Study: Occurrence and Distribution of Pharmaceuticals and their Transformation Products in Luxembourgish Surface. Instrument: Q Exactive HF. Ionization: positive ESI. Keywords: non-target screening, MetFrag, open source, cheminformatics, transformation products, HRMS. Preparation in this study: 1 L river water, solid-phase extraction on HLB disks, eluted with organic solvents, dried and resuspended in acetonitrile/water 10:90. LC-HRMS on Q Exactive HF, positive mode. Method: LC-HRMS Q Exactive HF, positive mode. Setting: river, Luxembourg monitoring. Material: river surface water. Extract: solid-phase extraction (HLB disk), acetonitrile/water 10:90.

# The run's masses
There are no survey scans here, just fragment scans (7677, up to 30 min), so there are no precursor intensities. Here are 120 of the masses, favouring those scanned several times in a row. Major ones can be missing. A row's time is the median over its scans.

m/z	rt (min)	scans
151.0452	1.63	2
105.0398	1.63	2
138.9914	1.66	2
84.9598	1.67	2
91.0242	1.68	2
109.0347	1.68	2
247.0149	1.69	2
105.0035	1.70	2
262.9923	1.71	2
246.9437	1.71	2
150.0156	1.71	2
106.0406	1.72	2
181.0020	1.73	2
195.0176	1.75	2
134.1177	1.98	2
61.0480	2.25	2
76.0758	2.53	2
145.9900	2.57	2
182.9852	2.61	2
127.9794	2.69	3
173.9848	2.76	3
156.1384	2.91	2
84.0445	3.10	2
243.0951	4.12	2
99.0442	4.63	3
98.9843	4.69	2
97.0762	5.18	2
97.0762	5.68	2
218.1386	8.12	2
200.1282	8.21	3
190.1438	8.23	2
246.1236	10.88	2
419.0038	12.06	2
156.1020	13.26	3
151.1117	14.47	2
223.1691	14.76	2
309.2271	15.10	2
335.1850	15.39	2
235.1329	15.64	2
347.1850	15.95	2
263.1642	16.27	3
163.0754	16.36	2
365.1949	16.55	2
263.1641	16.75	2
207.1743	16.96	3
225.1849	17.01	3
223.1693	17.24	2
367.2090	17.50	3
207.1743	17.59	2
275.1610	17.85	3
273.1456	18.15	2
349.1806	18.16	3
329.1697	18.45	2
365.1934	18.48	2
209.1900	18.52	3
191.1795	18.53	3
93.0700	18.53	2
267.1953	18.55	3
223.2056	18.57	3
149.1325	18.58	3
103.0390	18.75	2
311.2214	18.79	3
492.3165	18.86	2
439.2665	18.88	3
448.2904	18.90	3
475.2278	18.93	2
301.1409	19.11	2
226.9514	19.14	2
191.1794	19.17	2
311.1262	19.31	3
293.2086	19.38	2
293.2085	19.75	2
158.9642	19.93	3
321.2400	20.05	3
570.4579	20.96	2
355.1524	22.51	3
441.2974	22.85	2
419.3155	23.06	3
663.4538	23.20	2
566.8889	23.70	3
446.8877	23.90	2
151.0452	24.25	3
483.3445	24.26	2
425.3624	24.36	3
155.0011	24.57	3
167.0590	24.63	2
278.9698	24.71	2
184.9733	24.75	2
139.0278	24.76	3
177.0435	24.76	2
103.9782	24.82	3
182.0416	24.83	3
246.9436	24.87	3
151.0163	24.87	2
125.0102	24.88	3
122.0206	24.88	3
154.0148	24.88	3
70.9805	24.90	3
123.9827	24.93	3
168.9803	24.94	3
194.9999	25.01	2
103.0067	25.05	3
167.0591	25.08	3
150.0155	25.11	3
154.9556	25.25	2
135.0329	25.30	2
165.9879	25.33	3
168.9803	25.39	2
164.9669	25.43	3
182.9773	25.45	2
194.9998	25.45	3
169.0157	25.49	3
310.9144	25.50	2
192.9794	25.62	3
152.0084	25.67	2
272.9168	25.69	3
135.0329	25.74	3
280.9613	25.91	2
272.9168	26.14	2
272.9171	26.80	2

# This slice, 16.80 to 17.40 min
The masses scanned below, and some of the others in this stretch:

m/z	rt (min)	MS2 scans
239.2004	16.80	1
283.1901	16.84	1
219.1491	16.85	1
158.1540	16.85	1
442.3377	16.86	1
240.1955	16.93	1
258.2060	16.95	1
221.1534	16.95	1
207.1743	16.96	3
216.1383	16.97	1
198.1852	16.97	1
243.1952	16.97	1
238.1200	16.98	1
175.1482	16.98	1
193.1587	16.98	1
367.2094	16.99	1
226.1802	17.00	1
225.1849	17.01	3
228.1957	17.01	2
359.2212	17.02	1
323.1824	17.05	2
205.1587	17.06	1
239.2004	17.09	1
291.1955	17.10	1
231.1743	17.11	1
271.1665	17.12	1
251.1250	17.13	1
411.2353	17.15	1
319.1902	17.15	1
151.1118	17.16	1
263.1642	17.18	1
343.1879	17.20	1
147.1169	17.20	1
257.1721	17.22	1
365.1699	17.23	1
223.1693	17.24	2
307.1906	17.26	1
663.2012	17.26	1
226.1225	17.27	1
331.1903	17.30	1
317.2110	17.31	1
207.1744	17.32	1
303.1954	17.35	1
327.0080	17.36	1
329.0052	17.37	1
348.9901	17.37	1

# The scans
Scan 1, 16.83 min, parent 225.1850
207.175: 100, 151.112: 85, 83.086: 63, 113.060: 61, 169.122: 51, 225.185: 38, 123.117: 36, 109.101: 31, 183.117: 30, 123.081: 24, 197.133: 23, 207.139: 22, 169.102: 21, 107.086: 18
Likely formula C14H24O2 ([M+H]+, ion C14H25O2+). Estimated probability 0.75.
Peak assignments:
  m/z 225.185 C14H25O2+ (precursor)
  m/z 207.175 C14H23O+ (loss of H2O)
  m/z 169.122 C10H17O2+ (loss of C4H8)
  m/z 151.112 C10H15O+ (loss of C4H10O)
  m/z 123.117 C9H15+
  m/z 123.081 C8H11O+
  m/z 113.060 C6H9O2+
  m/z 109.101 C8H13+
  m/z 107.086 C8H11+
  m/z 83.086 C6H11+

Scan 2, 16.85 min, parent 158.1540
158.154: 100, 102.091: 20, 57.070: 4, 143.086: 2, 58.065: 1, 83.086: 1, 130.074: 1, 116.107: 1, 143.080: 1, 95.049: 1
Likely formula C9H19NO ([M+H]+, ion C9H20NO+). Estimated probability 0.93.
Peak assignments:
  m/z 158.154 C9H20NO+ (precursor)
  m/z 102.091 C5H12NO+ (loss of C4H8)
  m/z 83.086 C6H11+ (loss of C3H9NO)
  m/z 58.065 C3H8N+
  m/z 57.070 C4H9+

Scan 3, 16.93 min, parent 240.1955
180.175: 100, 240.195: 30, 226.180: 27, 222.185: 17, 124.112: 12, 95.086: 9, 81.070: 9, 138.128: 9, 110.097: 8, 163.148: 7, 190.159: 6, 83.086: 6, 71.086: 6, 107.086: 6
The ion is C14H26NO2+. Estimated probability 0.99.
Peak assignments:
  m/z 240.195 C14H26NO2+ (precursor)
  m/z 226.180 C13H24NO2+ (loss of CH2)
  m/z 222.185 C14H24NO+ (loss of H2O)
  m/z 190.159 C13H20N+
  m/z 180.175 C12H22N+ (loss of C2H4O2)
  m/z 163.148 C12H19+ (loss of C2H7NO2)
  m/z 138.128 C9H16N+
  m/z 124.112 C8H14N+
  m/z 110.097 C7H12N+
  m/z 107.086 C8H11+
  m/z 95.086 C7H11+
  m/z 83.086 C6H11+
  m/z 81.070 C6H9+
  m/z 71.086 C5H11+

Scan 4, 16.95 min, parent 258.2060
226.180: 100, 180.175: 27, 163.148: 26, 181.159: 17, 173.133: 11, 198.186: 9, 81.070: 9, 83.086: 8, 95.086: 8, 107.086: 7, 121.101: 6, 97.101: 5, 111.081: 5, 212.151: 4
Likely formula C14H27NO3 ([M+H]+, ion C14H28NO3+). Estimated probability 0.98.
Peak assignments:
  m/z 226.180 C13H24NO2+ (loss of CH4O)
  m/z 198.186 C12H24NO+ (loss of C2H4O2)
  m/z 181.159 C12H21O+ (loss of C2H7NO2)
  m/z 180.175 C12H22N+ (loss of C2H6O3)
  m/z 173.133 C13H17+
  m/z 163.148 C12H19+
  m/z 121.101 C9H13+
  m/z 111.081 C7H11O+
  m/z 107.086 C8H11+
  m/z 97.101 C7H13+
  m/z 95.086 C7H11+
  m/z 83.086 C6H11+
  m/z 81.070 C6H9+
Ranked candidates for C14H27NO3 [M+H]+:
  9% COC(=O)CCCCCCCCCCCC(N)=O (in silico)
  3% 14-amino-14-oxotetradecanoic acid, NC(=O)CCCCCCCCCCCCC(=O)O (in silico)
  88% something else

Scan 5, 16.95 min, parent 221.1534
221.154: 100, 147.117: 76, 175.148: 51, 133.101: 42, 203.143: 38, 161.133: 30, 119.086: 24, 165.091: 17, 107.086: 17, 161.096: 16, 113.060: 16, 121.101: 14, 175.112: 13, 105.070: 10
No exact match. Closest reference: 5-hydroxyculmorin, CC1(C)C(O)CCC2(C)C3C(O)CC2(C)C(O)C31 ([M+H-2H2O]+ 219.1743), shifted by +1.9793 (+O -CH2). That gives C14H21O2+. The scaffold is a hypothesis.
Peak assignments:
  m/z 221.154 C14H21O2+ (precursor)
  m/z 203.143 C14H19O+ (loss of H2O)
  m/z 175.148 C13H19+ (loss of CH2O2)
  m/z 175.112 C12H15O+ (loss of C2H6O)
  m/z 165.091 C10H13O2+ (loss of C4H8)
  m/z 161.133 C12H17+ (loss of C2H4O2)
  m/z 161.096 C11H13O+ (loss of C3H8O)
  m/z 147.117 C11H15+ (loss of C3H6O2)
  m/z 133.101 C10H13+ (loss of C4H8O2)
  m/z 121.101 C9H13+
  m/z 119.086 C9H11+
  m/z 113.060 C6H9O2+
  m/z 107.086 C8H11+
  m/z 105.070 C8H9+

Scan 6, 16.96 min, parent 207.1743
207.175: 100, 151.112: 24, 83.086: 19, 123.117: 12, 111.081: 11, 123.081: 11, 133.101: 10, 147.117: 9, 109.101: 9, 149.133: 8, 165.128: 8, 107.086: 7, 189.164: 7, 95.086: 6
Comes out with scan 1, and the two masses fit one molecule, C14H24O2, as [M+H]+ there and [M+H-H2O]+ here. That would make the ion C14H23O+.
Peak assignments:
  m/z 207.175 C14H23O+ (precursor)
  m/z 189.164 C14H21+ (loss of H2O)
  m/z 165.128 C11H17O+ (loss of C3H6)
  m/z 151.112 C10H15O+ (loss of C4H8)
  m/z 149.133 C11H17+ (loss of C3H6O)
  m/z 147.117 C11H15+ (loss of C3H8O)
  m/z 133.101 C10H13+ (loss of C4H10O)
  m/z 123.117 C9H15+ (loss of C5H8O)
  m/z 123.081 C8H11O+ (loss of C6H12)
  m/z 111.081 C7H11O+ (loss of C7H12)
  m/z 109.101 C8H13+ (loss of C6H10O)
  m/z 107.086 C8H11+
  m/z 95.086 C7H11+
  m/z 83.086 C6H11+

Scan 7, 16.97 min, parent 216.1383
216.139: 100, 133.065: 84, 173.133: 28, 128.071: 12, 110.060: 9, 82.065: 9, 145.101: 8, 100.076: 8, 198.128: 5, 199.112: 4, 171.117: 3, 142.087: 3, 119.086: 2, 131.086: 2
Likely formula C14H17NO ([M+H]+, ion C14H18NO+). Estimated probability 0.91.
Peak assignments:
  m/z 216.139 C14H18NO+ (precursor)
  m/z 199.112 C14H15O+ (loss of NH3)
  m/z 198.128 C14H16N+ (loss of H2O)
  m/z 173.133 C13H17+ (loss of HNCO)
  m/z 145.101 C11H13+ (loss of C3H5NO)
  m/z 133.065 C9H9O+ (loss of C5H9N)
  m/z 110.060 C6H8NO+
  m/z 100.076 C5H10NO+
  m/z 82.065 C5H8N+

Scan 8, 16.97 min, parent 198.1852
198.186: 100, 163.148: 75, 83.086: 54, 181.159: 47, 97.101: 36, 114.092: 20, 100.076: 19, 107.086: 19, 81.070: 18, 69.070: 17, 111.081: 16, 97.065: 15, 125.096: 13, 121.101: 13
The ion is C12H24NO+. Estimated probability 1.00.
Peak assignments:
  m/z 198.186 C12H24NO+ (precursor)
  m/z 181.159 C12H21O+ (loss of NH3)
  m/z 163.148 C12H19+ (loss of H2O + NH3)
  m/z 125.096 C8H13O+ (loss of C4H11N)
  m/z 121.101 C9H13+
  m/z 114.092 C6H12NO+ (loss of C6H12)
  m/z 111.081 C7H11O+ (loss of C5H13N)
  m/z 107.086 C8H11+
  m/z 100.076 C5H10NO+ (loss of C7H14)
  m/z 97.101 C7H13+
  m/z 97.065 C6H9O+
  m/z 83.086 C6H11+
  m/z 81.070 C6H9+
  m/z 69.070 C5H9+

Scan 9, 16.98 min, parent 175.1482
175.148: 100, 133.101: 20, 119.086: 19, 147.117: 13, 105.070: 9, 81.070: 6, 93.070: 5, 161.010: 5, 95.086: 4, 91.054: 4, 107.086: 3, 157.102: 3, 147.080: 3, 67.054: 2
The ion is C13H19+. Estimated probability 1.00.
Peak assignments:
  m/z 175.148 C13H19+ (precursor)
  m/z 147.117 C11H15+ (loss of C2H4)
  m/z 133.101 C10H13+ (loss of C3H6)
  m/z 119.086 C9H11+ (loss of C4H8)
  m/z 107.086 C8H11+ (loss of C5H8)
  m/z 105.070 C8H9+ (loss of C5H10)
  m/z 95.086 C7H11+ (loss of C6H8)
  m/z 93.070 C7H9+ (loss of C6H10)
  m/z 91.054 C7H7+ (loss of C6H12)
  m/z 81.070 C6H9+ (loss of C7H10)
  m/z 67.054 C5H7+
Ranked candidates for C13H20O [M+H-H2O]+:
  12% 2,5,5-trimethyl-1,3,6,7-tetrahydronaphthalen-2-ol, CC1(O)CC=C2C(=CCCC2(C)C)C1
  3% CC1=CC2=CC(O)CC(C)(C)C2CC1 (in silico)
  85% something else

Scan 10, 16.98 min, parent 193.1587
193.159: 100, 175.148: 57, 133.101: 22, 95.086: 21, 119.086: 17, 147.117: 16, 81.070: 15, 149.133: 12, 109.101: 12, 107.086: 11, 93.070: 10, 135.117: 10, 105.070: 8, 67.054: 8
The ion is C13H21O+. Possibly formed in the source. Estimated probability 1.00.
Peak assignments:
  m/z 193.159 C13H21O+ (precursor)
  m/z 175.148 C13H19+ (loss of H2O)
  m/z 149.133 C11H17+ (loss of C2H4O)
  m/z 147.117 C11H15+ (loss of C2H6O)
  m/z 135.117 C10H15+ (loss of C3H6O)
  m/z 133.101 C10H13+ (loss of C3H8O)
  m/z 119.086 C9H11+ (loss of C4H10O)
  m/z 109.101 C8H13+ (loss of C5H8O)
  m/z 107.086 C8H11+ (loss of C5H10O)
  m/z 105.070 C8H9+ (loss of C5H12O)
  m/z 95.086 C7H11+ (loss of C6H10O)
  m/z 93.070 C7H9+
  m/z 81.070 C6H9+
  m/z 67.054 C5H7+

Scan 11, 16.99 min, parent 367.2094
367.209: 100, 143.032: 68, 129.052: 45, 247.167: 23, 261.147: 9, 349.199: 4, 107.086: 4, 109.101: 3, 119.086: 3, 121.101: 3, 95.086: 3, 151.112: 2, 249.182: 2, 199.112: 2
Ion formula probably C18H32NaO6+. Estimated probability 0.57.
Peak assignments:
  m/z 367.209 C18H32NaO6+ (precursor)
  m/z 349.199 C18H30NaO5+ (loss of H2O)
  m/z 261.147 C14H22NaO3+
  m/z 247.167 C14H24NaO2+
  m/z 143.032 C4H8NaO4+
  m/z 129.052 C4H10NaO3+
  m/z 121.101 C9H13+
  m/z 119.086 C9H11+
  m/z 109.101 C8H13+
  m/z 107.086 C8H11+
  m/z 95.086 C7H11+

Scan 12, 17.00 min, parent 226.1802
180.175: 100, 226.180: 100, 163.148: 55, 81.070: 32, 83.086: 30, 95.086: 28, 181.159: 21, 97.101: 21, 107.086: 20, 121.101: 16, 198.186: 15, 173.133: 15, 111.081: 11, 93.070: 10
The ion is C13H24NO2+. Estimated probability 1.00.
Peak assignments:
  m/z 226.180 C13H24NO2+ (precursor)
  m/z 198.186 C12H24NO+ (loss of CO)
  m/z 181.159 C12H21O+ (loss of CH3NO)
  m/z 180.175 C12H22N+ (loss of CH2O2)
  m/z 173.133 C13H17+ (loss of 2 H2O + NH3)
  m/z 163.148 C12H19+ (loss of CH5NO2)
  m/z 121.101 C9H13+
  m/z 111.081 C7H11O+
  m/z 107.086 C8H11+
  m/z 97.101 C7H13+
  m/z 95.086 C7H11+
  m/z 93.070 C7H9+
  m/z 83.086 C6H11+
  m/z 81.070 C6H9+

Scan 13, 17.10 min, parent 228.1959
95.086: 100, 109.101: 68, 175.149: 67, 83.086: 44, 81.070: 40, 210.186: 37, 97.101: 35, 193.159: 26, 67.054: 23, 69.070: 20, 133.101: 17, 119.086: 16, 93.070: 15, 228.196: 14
The ion is C13H26NO2+. Estimated probability 1.00.
Peak assignments:
  m/z 228.196 C13H26NO2+ (precursor)
  m/z 210.186 C13H24NO+ (loss of H2O)
  m/z 193.159 C13H21O+ (loss of H2O + NH3)
  m/z 175.149 C13H19+ (loss of 2 H2O + NH3)
  m/z 133.101 C10H13+
  m/z 119.086 C9H11+
  m/z 109.101 C8H13+
  m/z 97.101 C7H13+
  m/z 95.086 C7H11+
  m/z 93.070 C7H9+
  m/z 83.086 C6H11+
  m/z 81.070 C6H9+
  m/z 69.070 C5H9+
  m/z 67.054 C5H7+

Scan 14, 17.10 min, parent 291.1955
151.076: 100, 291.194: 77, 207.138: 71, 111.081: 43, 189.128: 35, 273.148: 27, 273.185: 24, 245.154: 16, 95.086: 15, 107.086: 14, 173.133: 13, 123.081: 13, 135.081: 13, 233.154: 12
The ion is C18H27O3+. Estimated probability 0.99.
Peak assignments:
  m/z 291.194 C18H27O3+ (precursor)
  m/z 273.185 C18H25O2+ (loss of H2O)
  m/z 245.154 C16H21O2+ (loss of C2H6O)
  m/z 233.154 C15H21O2+ (loss of C3H6O)
  m/z 207.138 C13H19O2+ (loss of C5H8O)
  m/z 189.128 C13H17O+
  m/z 173.133 C13H17+
  m/z 151.076 C9H11O2+
  m/z 135.081 C9H11O+
  m/z 123.081 C8H11O+
  m/z 111.081 C7H11O+
  m/z 107.086 C8H11+
  m/z 95.086 C7H11+

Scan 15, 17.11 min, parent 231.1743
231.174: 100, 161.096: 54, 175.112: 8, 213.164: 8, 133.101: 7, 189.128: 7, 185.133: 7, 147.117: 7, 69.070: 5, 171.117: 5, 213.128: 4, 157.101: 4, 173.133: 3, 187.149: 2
The ion is C16H23O+. Estimated probability 0.99.
Peak assignments:
  m/z 231.174 C16H23O+ (precursor)
  m/z 213.164 C16H21+ (loss of H2O)
  m/z 189.128 C13H17O+ (loss of C3H6)
  m/z 187.149 C14H19+ (loss of C2H4O)
  m/z 185.133 C14H17+ (loss of C2H6O)
  m/z 175.112 C12H15O+ (loss of C4H8)
  m/z 173.133 C13H17+ (loss of C3H6O)
  m/z 171.117 C13H15+ (loss of C3H8O)
  m/z 161.096 C11H13O+ (loss of C5H10)
  m/z 157.101 C12H13+ (loss of C4H10O)
  m/z 147.117 C11H15+ (loss of C5H8O)
  m/z 133.101 C10H13+ (loss of C6H10O)
  m/z 69.070 C5H9+

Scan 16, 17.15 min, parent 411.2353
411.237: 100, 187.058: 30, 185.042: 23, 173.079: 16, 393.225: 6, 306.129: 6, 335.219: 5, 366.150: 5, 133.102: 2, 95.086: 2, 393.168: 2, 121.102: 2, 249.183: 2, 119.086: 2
Ion formula probably C20H36NaO7+. Estimated probability 0.65.
Peak assignments:
  m/z 411.237 C20H36NaO7+ (precursor)
  m/z 393.225 C20H34NaO6+ (loss of H2O)
  m/z 335.219 C18H32NaO4+ (loss of C2H4O3)
  m/z 249.183 C14H26NaO2+
  m/z 187.058 C6H12NaO5+
  m/z 185.042 C6H10NaO5+
  m/z 173.079 C6H14NaO4+
  m/z 133.102 C10H13+
  m/z 121.102 C9H13+
  m/z 119.086 C9H11+
  m/z 95.086 C7H11+

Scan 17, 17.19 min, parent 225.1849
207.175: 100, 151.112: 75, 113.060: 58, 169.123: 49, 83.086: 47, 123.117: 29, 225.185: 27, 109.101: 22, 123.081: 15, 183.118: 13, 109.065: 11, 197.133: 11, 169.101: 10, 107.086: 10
Likely formula C14H24O2 ([M+H]+, ion C14H25O2+). Estimated probability 0.75.
Peak assignments:
  m/z 225.185 C14H25O2+ (precursor)
  m/z 207.175 C14H23O+ (loss of H2O)
  m/z 169.123 C10H17O2+ (loss of C4H8)
  m/z 151.112 C10H15O+ (loss of C4H10O)
  m/z 123.117 C9H15+
  m/z 123.081 C8H11O+
  m/z 113.060 C6H9O2+
  m/z 109.101 C8H13+
  m/z 109.065 C7H9O+
  m/z 107.086 C8H11+
  m/z 83.086 C6H11+

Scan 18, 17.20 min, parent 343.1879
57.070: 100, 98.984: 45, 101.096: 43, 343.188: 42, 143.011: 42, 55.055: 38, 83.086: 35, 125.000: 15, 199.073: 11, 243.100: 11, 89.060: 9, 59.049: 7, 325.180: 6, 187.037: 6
Likely formula C14H31O7P ([M+H]+, ion C14H32O7P+). Estimated probability 0.95. Likely class: Organic phosphoric acids and derivatives.
Peak assignments:
  m/z 343.188 C14H32O7P+ (precursor)
  m/z 243.100 C8H20O6P+
  m/z 199.073 C6H16O5P+
  m/z 187.037 C4H12O6P+
  m/z 143.011 C2H8O5P+
  m/z 125.000 C2H6O4P+
  m/z 101.096 C6H13O+
  m/z 98.984 H4O4P+
  m/z 89.060 C4H9O2+
  m/z 83.086 C6H11+
  m/z 59.049 C3H7O+
  m/z 57.070 C4H9+
  m/z 55.055 C4H7+

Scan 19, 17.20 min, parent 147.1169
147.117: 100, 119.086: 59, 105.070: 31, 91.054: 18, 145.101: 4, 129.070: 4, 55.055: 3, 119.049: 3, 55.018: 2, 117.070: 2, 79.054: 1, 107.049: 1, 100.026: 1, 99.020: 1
The ion is C11H15+. Estimated probability 1.00.
Peak assignments:
  m/z 147.117 C11H15+ (precursor)
  m/z 119.086 C9H11+ (loss of C2H4)
  m/z 105.070 C8H9+ (loss of C3H6)
  m/z 91.054 C7H7+ (loss of C4H8)
  m/z 55.055 C4H7+ (loss of C7H8)

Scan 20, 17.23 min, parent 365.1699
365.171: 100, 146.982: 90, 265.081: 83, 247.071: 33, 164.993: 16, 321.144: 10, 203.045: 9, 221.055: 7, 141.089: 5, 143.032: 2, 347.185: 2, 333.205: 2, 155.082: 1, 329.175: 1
Comes out with scan 18, and the two masses fit one molecule, C14H31O7P, as [M+H]+ there and [M+Na]+ here. Likely bis(2-butoxyethyl) 2-hydroxyethyl phosphate, CCCCOCCOP(=O)(OCCO)OCCOCCCC (C14H31O7P, [M+Na]+). Estimated probability 0.74.
Peak assignments:
  m/z 365.171 C14H31NaO7P+ (precursor)
  m/z 321.144 C12H27NaO6P+ (loss of C2H4O)
  m/z 265.081 C8H19NaO6P+
  m/z 247.071 C8H17NaO5P+
  m/z 221.055 C6H15NaO5P+
  m/z 203.045 C6H13NaO4P+
  m/z 164.993 C2H7NaO5P+
  m/z 146.982 C2H5NaO4P+
  m/z 141.089 C6H14NaO2+
Ranked candidates for C14H31O7P [M+Na]+:
  74% bis(2-butoxyethyl) 2-hydroxyethyl phosphate, CCCCOCCOP(=O)(OCCO)OCCOCCCC
  26% something else

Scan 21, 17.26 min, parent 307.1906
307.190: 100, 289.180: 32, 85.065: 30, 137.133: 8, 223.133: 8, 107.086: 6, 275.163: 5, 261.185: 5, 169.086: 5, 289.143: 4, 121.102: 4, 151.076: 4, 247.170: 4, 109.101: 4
The ion is C18H27O4+. Estimated probability 0.98.
Peak assignments:
  m/z 307.190 C18H27O4+ (precursor)
  m/z 289.180 C18H25O3+ (loss of H2O)
  m/z 261.185 C17H25O2+ (loss of CH2O2)
  m/z 247.170 C16H23O2+ (loss of C2H4O2)
  m/z 223.133 C13H19O3+ (loss of C5H8O)
  m/z 169.086 C9H13O3+
  m/z 151.076 C9H11O2+
  m/z 137.133 C10H17+
  m/z 121.102 C9H13+
  m/z 109.101 C8H13+
  m/z 107.086 C8H11+
  m/z 85.065 C5H9O+

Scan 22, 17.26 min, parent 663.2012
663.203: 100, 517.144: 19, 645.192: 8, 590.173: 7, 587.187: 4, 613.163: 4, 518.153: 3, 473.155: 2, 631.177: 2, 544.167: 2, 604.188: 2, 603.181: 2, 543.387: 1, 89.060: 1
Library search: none. Candidate ion formulas, none certain: C42H31O8+, score 0.78; C28H36N2NaO15+, score 0.09. Top candidate: [M+H]+ of C42H30O8. If C42H31O8+: assigned ions: 645.192 C42H29O7+, 631.177 C41H27O7+, 603.181 C40H27O6+, 587.187 C40H27O5+, 517.144 C36H21O4+, 473.155 C35H21O2+. Neutral losses: H2O to 645.192, CH4O to 631.177, C6H10O4 to 517.144.

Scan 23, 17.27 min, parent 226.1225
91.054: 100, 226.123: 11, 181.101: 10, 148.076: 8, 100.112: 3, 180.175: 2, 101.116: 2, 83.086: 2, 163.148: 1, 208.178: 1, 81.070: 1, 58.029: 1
The ion is C15H16NO+. Estimated probability 1.00.
Peak assignments:
  m/z 226.123 C15H16NO+ (precursor)
  m/z 181.101 C14H13+ (loss of CH3NO)
  m/z 148.076 C9H10NO+ (loss of C6H6)
  m/z 91.054 C7H7+

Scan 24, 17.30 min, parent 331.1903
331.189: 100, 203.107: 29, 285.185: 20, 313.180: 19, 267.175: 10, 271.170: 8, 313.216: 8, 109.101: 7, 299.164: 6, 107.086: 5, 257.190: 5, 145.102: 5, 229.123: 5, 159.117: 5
The ion is C20H27O4+. Estimated probability 0.99.
Peak assignments:
  m/z 331.189 C20H27O4+ (precursor)
  m/z 313.180 C20H25O3+ (loss of H2O)
  m/z 299.164 C19H23O3+ (loss of CH4O)
  m/z 285.185 C19H25O2+ (loss of CH2O2)
  m/z 271.170 C18H23O2+ (loss of C2H4O2)
  m/z 267.175 C19H23O+ (loss of CH2O2 + H2O)
  m/z 257.190 C18H25O+ (loss of C2H2O3)
  m/z 229.123 C15H17O2+
  m/z 203.107 C13H15O2+
  m/z 159.117 C12H15+
  m/z 145.102 C11H13+
  m/z 109.101 C8H13+
  m/z 107.086 C8H11+

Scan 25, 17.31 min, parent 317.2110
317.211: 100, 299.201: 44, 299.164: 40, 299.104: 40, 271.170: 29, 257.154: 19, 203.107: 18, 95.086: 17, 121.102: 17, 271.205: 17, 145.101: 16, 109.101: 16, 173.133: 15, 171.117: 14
The ion is C20H29O3+. Estimated probability 1.00.
Peak assignments:
  m/z 317.211 C20H29O3+ (precursor)
  m/z 299.201 C20H27O2+ (loss of H2O)
  m/z 271.205 C19H27O+ (loss of CH2O2)
  m/z 271.170 C18H23O2+ (loss of C2H6O)
  m/z 257.154 C17H21O2+ (loss of C3H8O)
  m/z 203.107 C13H15O2+
  m/z 173.133 C13H17+
  m/z 171.117 C13H15+
  m/z 145.101 C11H13+
  m/z 121.102 C9H13+
  m/z 109.101 C8H13+
  m/z 95.086 C7H11+

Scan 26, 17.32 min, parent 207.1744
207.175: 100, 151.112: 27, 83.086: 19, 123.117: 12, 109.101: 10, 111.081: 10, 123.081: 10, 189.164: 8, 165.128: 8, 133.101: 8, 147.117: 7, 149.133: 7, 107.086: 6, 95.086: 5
The ion is C14H23O+. Estimated probability 1.00.
Peak assignments:
  m/z 207.175 C14H23O+ (precursor)
  m/z 189.164 C14H21+ (loss of H2O)
  m/z 165.128 C11H17O+ (loss of C3H6)
  m/z 151.112 C10H15O+ (loss of C4H8)
  m/z 149.133 C11H17+ (loss of C3H6O)
  m/z 147.117 C11H15+ (loss of C3H8O)
  m/z 133.101 C10H13+ (loss of C4H10O)
  m/z 123.117 C9H15+ (loss of C5H8O)
  m/z 123.081 C8H11O+ (loss of C6H12)
  m/z 111.081 C7H11O+ (loss of C7H12)
  m/z 109.101 C8H13+ (loss of C6H10O)
  m/z 107.086 C8H11+
  m/z 95.086 C7H11+
  m/z 83.086 C6H11+

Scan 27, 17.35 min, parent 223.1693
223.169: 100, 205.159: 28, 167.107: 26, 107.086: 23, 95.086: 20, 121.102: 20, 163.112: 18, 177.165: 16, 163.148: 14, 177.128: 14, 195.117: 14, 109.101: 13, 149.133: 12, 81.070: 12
The ion is C14H23O2+. This scan alone may not settle the call. Estimated probability 0.97.
Peak assignments:
  m/z 223.169 C14H23O2+ (precursor)
  m/z 205.159 C14H21O+ (loss of H2O)
  m/z 177.165 C13H21+ (loss of CH2O2)
  m/z 177.128 C12H17O+ (loss of C2H6O)
  m/z 167.107 C10H15O2+ (loss of C4H8)
  m/z 163.148 C12H19+ (loss of C2H4O2)
  m/z 163.112 C11H15O+ (loss of C3H8O)
  m/z 149.133 C11H17+ (loss of C3H6O2)
  m/z 121.102 C9H13+
  m/z 109.101 C8H13+
  m/z 107.086 C8H11+
  m/z 95.086 C7H11+
  m/z 81.070 C6H9+

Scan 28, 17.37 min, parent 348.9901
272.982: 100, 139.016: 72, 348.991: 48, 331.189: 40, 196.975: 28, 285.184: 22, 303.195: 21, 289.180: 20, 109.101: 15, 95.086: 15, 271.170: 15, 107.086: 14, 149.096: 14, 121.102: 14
[M+Na]+ of C9H18Cl3O4P; probably Tris(1-chloro-2-propyl)phosphate, CC(CCl)OP(=O)(OC(C)CCl)OC(C)CCl or a near isomer. Estimated probability 0.80.
Peak assignments:
  m/z 348.991 C9H18Cl3NaO4P+ (precursor)
  m/z 121.102 C9H13+
  m/z 109.101 C8H13+
  m/z 107.086 C8H11+
  m/z 95.086 C7H11+
Ranked candidates for C9H18Cl3O4P [M+Na]+:
  36% Tris(1-chloro-2-propyl)phosphate, CC(CCl)OP(=O)(OC(C)CCl)OC(C)CCl
  7% Tris(3-chloropropyl) phosphate, O=P(OCCCCl)(OCCCCl)OCCCCl
  5% Tris(2-chloropropyl) phosphate, CC(Cl)COP(=O)(OCC(C)Cl)OCC(C)Cl
  52% something else

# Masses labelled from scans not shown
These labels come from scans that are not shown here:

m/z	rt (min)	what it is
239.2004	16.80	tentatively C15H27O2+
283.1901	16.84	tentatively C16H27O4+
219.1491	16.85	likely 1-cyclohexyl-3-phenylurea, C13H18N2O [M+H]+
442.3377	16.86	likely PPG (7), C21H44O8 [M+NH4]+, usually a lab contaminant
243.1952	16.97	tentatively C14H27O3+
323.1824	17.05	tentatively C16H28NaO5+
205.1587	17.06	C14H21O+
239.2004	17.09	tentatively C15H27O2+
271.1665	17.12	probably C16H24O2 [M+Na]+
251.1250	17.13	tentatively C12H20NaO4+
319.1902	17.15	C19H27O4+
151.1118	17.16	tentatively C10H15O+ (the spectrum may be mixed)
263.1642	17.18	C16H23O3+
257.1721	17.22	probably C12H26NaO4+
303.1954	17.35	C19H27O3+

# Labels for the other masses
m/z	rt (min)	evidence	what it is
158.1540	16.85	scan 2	probably C9H19NO [M+H]+
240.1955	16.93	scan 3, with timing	probably [M+H-H2O]+ of the molecule that gives 258.2060 (C14H27NO3)
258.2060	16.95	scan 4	probably C14H27NO3 [M+H]+
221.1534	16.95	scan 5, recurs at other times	C14H21O2+ (perhaps background, or a peak's tail)
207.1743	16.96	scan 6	C14H23O+
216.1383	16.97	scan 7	probably C14H17NO [M+H]+
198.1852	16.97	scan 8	C12H24NO+
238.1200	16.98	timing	probably [M+Na]+ of the molecule that gives 216.1383 (C14H17NO)
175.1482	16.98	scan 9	C13H19+
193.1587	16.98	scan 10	C13H21O+
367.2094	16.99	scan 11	tentatively C18H32NaO6+
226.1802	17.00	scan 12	C13H24NO2+
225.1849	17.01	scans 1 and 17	probably C14H24O2 [M+H]+
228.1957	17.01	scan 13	C13H26NO2+
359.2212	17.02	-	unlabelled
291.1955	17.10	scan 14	C18H27O3+
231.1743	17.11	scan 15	C16H23O+
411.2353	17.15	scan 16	tentatively C20H36NaO7+
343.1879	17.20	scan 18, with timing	probably [M+H]+ of the molecule that gives 365.1699 (likely bis(2-butoxyethyl) 2-hydroxyethyl phosphate), usually a lab contaminant
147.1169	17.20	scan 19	C11H15+
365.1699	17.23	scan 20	likely bis(2-butoxyethyl) 2-hydroxyethyl phosphate, C14H31O7P [M+Na]+, usually a lab contaminant
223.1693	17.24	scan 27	probably C14H23O2+
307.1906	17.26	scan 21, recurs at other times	C18H27O4+ (perhaps background, or a peak's tail)
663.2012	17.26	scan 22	unlabelled
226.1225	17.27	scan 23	C15H16NO+
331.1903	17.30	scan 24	C20H27O4+
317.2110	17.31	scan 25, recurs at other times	C20H29O3+ (perhaps background, or a peak's tail)
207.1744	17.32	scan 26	C14H23O+
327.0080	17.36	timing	probably [M+H]+ of the molecule that gives 348.9901 (likely Tris(1-chloro-2-propyl)phosphate or an isomer), usually a lab contaminant
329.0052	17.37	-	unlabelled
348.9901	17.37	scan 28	likely Tris(1-chloro-2-propyl)phosphate or an isomer, C9H18Cl3O4P [M+Na]+, usually a lab contaminant

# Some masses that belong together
- At 16.95 min, 2 masses probably come from one molecule, C14H27NO3: 258.2060 [M+H]+ and 240.1955 [M+H-H2O]+.
- At 16.97 min, 2 masses probably come from one molecule, C14H17NO: 216.1383 [M+H]+ and 238.1200 [M+Na]+.
- At 17.23 min, 2 masses probably come from one molecule, likely bis(2-butoxyethyl) 2-hydroxyethyl phosphate (C14H31O7P), usually a lab contaminant: 365.1699 [M+Na]+ and 343.1879 [M+H]+.
- At 17.37 min, 2 masses probably come from one molecule, likely Tris(1-chloro-2-propyl)phosphate or an isomer (C9H18Cl3O4P), usually a lab contaminant: 348.9901 [M+Na]+ and 327.0080 [M+H]+.